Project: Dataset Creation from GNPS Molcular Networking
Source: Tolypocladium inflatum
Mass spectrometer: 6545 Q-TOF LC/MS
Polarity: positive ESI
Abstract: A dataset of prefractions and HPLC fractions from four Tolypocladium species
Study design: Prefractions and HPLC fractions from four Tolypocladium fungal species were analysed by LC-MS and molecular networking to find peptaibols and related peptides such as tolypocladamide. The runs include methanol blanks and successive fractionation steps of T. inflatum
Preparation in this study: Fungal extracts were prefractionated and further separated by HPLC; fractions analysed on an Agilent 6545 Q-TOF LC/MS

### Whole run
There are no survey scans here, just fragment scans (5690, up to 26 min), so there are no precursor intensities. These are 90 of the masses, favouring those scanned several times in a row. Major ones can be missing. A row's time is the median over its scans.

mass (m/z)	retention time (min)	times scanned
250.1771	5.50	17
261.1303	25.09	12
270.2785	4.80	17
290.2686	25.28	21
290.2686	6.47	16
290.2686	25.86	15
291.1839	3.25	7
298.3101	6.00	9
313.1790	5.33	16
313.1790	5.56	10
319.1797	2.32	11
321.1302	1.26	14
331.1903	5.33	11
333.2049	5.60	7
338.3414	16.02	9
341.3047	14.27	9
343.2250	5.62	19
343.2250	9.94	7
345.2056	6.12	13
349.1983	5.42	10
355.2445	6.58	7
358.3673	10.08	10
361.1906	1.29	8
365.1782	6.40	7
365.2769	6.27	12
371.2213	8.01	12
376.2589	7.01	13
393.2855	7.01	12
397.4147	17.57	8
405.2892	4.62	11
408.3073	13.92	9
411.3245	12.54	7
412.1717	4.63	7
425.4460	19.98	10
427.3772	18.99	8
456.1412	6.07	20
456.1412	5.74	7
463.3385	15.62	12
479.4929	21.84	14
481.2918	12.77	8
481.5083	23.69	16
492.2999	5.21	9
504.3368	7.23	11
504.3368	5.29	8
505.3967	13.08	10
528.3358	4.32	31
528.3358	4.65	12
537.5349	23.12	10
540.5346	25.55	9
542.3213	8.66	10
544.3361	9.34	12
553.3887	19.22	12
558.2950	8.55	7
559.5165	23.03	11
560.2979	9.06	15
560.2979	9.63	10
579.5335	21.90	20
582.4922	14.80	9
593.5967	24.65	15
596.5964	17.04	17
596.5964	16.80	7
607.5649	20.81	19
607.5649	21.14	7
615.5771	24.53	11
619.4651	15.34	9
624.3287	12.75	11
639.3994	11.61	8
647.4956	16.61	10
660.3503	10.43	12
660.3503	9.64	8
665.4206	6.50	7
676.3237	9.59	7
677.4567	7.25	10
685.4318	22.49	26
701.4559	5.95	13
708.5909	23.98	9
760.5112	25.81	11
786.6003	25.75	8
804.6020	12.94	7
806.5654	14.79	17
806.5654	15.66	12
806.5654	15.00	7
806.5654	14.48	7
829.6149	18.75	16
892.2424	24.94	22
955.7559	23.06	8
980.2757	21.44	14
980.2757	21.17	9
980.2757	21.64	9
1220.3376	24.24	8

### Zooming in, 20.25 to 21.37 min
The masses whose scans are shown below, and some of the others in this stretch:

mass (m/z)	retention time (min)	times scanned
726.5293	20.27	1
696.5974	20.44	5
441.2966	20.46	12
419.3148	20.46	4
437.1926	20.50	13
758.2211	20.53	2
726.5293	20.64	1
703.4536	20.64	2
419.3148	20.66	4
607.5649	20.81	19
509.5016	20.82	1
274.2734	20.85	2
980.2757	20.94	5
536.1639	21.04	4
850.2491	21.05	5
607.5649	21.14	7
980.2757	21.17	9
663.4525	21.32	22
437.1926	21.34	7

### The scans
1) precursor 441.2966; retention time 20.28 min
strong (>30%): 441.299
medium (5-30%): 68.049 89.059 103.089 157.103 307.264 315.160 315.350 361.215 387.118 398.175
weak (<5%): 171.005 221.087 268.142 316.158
Composition C26H42NaO4+; not identified further. This ion alone may not settle the call.

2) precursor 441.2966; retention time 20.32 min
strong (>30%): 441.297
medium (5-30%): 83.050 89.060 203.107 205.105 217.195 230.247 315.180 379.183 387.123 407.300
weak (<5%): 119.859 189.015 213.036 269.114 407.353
Composition C26H42NaO4+; not identified further. This ion alone may not settle the call.

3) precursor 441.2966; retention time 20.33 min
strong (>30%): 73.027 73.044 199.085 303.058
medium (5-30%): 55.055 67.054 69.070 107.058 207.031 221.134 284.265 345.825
Composition C26H42NaO4+; not identified further. This ion alone may not settle the call. Some main peaks are unassigned, so the spectrum may be mixed.

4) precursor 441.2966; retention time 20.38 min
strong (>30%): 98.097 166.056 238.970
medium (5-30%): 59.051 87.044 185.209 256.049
Composition C26H42NaO4+; not identified further. This ion alone may not settle the call. Some main peaks are unassigned, so the spectrum may be mixed.

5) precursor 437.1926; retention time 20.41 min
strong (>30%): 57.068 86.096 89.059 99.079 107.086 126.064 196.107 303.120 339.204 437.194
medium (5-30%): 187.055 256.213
Small ions: 107.086 C8H11+, 86.096 C5H12N+. Often a marker: 86.096 (leucine or isoleucine immonium); isomers are possible.

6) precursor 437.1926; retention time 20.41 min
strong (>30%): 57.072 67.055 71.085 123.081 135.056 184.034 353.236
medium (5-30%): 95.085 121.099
Best ion formula, uncertain: C24H30NaO6+. This scan alone may not settle the call. Confidence 0.74.
Annotated peaks:
67.055 = C5H7+
71.085 = C5H11+
123.081 = C8H11O+

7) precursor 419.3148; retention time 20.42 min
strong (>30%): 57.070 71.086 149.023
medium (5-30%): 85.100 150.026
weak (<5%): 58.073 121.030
Composition C26H43O4+; not identified further. This scan alone may not settle the call.

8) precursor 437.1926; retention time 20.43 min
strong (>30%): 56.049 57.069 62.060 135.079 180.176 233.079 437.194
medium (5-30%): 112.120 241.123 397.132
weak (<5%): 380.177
Best ion formula, uncertain: C24H30NaO6+. This scan alone may not settle the call.

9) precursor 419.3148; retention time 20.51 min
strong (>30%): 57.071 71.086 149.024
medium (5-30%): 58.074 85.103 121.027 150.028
C26H42O4, seen as [M+H]+. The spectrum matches Diisononyl phthalate, CC(C)CCCCCCOC(=O)c1ccccc1C(=O)OCCCCCCC(C)C (MSI level 2). No standard was run, so an isomer is possible.
Annotated peaks:
57.071 = C4H9+
71.086 = C5H11+
149.024 = C8H5O3+

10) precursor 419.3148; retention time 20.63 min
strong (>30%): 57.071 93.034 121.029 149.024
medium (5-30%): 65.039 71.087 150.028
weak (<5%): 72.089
Neutral formula C26H42O4 ([M+H]+); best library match Diisononyl phthalate, SMILES CC(C)CCCCCCOC(=O)c1ccccc1C(=O)OCCCCCCC(C)C. Regioisomers cannot be ruled out by MS2.
Annotated peaks:
57.071 = C4H9+
65.039 = C5H5+
71.087 = C5H11+
93.034 = C6H5O+
121.029 = C7H5O2+
149.024 = C8H5O3+

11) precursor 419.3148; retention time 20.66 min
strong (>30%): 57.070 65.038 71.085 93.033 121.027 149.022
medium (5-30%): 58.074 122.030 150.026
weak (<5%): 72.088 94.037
Neutral formula C26H42O4 ([M+H]+); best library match Diisononyl phthalate, SMILES CC(C)CCCCCCOC(=O)c1ccccc1C(=O)OCCCCCCC(C)C. No standard was run, so an isomer is possible. Compound class: Benzenoids > Benzene and substituted derivatives.
Annotated peaks:
57.070 = C4H9+
65.038 = C5H5+
71.085 = C5H11+
93.033 = C6H5O+

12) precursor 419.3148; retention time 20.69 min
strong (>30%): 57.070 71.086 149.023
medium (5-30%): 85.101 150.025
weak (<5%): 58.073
C26H42O4, seen as [M+H]+. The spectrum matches Diisononyl phthalate, CC(C)CCCCCCOC(=O)c1ccccc1C(=O)OCCCCCCC(C)C (MSI level 2). Could also be Maxacalcitol (C=C1C(=CC=C2CCCC3(C)C2CCC3C(C)OCCC(C)(C)O)CC(O)CC1O). (Benzenoids > Benzene and substituted derivatives).
Annotated peaks:
57.070 = C4H9+
71.086 = C5H11+
85.101 = C6H13+
149.023 = C8H5O3+

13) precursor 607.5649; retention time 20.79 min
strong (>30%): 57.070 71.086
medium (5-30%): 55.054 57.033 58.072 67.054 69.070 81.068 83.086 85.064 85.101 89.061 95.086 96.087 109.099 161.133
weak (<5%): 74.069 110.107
Composition C39H75O4+; not identified further. Confidence 0.96.
Annotated peaks:
55.054 = C4H7+
57.033 = C3H5O+
57.070 = C4H9+
67.054 = C5H7+
69.070 = C5H9+
71.086 = C5H11+
83.086 = C6H11+
85.101 = C6H13+
95.086 = C7H11+
161.133 = C12H17+

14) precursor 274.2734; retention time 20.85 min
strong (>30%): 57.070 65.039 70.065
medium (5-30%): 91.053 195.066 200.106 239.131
Composition C16H36NO2+; not identified further. Confidence 1.00. Class: Fatty Acyls.
Annotated peaks:
57.070 = C4H9+
65.039 = C5H5+

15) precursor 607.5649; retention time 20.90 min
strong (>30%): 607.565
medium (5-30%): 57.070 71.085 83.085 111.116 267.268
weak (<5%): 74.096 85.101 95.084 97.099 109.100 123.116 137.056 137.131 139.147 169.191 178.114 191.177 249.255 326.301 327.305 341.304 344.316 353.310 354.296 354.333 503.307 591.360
Composition C39H75O4+; not identified further. Confidence 0.99. Class: Glycerolipids.
Annotated peaks:
57.070 = C4H9+
71.085 = C5H11+
83.085 = C6H11+
85.101 = C6H13+
111.116 = C8H15+
123.116 = C9H15+
267.268 = C18H35O+
327.305 = C24H39+
607.565 = C39H75O4+ (precursor)

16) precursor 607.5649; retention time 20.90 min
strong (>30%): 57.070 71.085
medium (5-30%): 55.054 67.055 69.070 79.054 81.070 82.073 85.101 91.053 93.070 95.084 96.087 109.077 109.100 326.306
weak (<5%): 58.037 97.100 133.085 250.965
Composition C39H75O4+; not identified further. Confidence 0.96.
Annotated peaks:
55.054 = C4H7+
57.070 = C4H9+
67.055 = C5H7+
69.070 = C5H9+
71.085 = C5H11+
79.054 = C6H7+
81.070 = C6H9+
85.101 = C6H13+
91.053 = C7H7+
93.070 = C7H9+

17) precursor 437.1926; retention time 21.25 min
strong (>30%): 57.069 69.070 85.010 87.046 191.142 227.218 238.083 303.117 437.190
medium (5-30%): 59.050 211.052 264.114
Small ions: 69.070 C5H9+, 57.069 C4H9+.

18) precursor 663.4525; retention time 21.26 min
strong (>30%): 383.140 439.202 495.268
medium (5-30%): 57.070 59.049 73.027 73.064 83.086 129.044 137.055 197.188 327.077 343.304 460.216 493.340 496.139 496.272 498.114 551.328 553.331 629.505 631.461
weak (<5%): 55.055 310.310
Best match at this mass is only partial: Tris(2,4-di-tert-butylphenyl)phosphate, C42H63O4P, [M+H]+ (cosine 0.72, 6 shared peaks). Small ions: 83.086 C6H11+, 59.049 C3H7O+, 57.070 C4H9+.

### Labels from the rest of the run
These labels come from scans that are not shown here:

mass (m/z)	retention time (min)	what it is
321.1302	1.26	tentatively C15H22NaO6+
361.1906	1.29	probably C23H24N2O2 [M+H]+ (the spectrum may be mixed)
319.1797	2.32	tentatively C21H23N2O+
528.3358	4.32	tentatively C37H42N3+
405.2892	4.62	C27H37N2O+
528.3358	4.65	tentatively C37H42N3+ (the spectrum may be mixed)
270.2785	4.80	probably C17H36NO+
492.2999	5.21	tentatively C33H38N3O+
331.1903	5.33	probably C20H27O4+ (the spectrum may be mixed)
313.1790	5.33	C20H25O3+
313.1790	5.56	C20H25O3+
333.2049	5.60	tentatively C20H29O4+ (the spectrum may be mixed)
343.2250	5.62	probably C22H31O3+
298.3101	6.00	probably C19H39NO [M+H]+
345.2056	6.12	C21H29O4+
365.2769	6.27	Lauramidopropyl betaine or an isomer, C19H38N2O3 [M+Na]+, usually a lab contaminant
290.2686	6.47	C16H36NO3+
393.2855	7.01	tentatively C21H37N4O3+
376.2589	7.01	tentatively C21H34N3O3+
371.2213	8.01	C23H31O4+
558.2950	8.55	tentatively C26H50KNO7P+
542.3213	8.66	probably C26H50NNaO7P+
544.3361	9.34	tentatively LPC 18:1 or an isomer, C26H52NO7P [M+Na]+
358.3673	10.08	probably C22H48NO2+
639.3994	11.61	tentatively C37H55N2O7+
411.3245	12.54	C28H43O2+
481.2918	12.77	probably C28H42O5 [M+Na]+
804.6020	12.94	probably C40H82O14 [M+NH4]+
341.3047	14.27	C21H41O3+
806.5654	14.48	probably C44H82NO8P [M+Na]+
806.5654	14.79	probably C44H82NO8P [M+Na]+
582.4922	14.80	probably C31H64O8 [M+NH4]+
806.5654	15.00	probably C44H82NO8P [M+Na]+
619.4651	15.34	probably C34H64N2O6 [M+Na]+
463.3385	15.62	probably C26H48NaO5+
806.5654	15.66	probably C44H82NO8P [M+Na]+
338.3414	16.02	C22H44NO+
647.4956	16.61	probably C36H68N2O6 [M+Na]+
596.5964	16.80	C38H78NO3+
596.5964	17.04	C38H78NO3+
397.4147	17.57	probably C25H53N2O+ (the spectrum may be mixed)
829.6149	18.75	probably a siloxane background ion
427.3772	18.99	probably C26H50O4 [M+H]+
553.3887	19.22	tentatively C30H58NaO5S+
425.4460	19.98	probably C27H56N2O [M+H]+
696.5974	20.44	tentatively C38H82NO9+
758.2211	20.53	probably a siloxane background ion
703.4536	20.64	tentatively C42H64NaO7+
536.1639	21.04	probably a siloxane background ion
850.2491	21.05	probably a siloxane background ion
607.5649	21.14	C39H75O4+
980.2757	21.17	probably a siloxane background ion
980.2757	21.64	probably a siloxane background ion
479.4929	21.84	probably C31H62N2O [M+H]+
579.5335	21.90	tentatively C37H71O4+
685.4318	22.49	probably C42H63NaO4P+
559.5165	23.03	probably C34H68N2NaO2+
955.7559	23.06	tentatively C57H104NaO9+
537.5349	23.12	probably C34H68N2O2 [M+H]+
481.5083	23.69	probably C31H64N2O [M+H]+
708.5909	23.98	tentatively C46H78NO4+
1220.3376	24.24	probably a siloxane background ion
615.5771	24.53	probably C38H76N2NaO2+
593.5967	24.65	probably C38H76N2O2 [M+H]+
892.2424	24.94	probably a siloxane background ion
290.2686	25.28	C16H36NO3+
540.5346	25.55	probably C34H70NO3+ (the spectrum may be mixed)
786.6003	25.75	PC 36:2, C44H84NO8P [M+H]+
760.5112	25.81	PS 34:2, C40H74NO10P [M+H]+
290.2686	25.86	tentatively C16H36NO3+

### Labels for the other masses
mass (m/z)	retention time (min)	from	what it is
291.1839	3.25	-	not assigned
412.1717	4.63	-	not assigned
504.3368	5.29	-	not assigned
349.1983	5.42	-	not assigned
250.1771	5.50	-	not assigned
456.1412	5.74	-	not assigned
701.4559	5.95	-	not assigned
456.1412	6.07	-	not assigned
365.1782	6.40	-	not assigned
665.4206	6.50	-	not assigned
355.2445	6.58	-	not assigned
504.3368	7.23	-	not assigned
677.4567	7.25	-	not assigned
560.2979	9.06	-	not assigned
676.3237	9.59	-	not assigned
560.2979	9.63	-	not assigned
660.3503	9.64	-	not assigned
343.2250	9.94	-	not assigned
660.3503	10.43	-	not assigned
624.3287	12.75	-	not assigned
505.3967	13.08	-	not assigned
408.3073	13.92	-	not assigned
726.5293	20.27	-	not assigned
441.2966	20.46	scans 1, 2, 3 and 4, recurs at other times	probably C26H42NaO4+ (perhaps background, or a peak's tail)
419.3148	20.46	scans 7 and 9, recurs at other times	putatively Diisononyl phthalate or an isomer, C26H42O4 [M+H]+, usually a lab contaminant (perhaps background, or a peak's tail)
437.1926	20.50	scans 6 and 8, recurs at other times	tentatively C24H30NaO6+ (perhaps background, or a peak's tail)
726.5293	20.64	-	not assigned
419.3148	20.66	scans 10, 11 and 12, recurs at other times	putatively Diisononyl phthalate or an isomer, C26H42O4 [M+H]+, usually a lab contaminant (perhaps background, or a peak's tail)
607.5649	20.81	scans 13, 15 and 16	C39H75O4+
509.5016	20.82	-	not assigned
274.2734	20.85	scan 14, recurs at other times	C16H36NO2+ (perhaps background, or a peak's tail)
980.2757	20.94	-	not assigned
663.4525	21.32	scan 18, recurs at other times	not assigned (perhaps background, or a peak's tail)
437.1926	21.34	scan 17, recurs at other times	not assigned (perhaps background, or a peak's tail)
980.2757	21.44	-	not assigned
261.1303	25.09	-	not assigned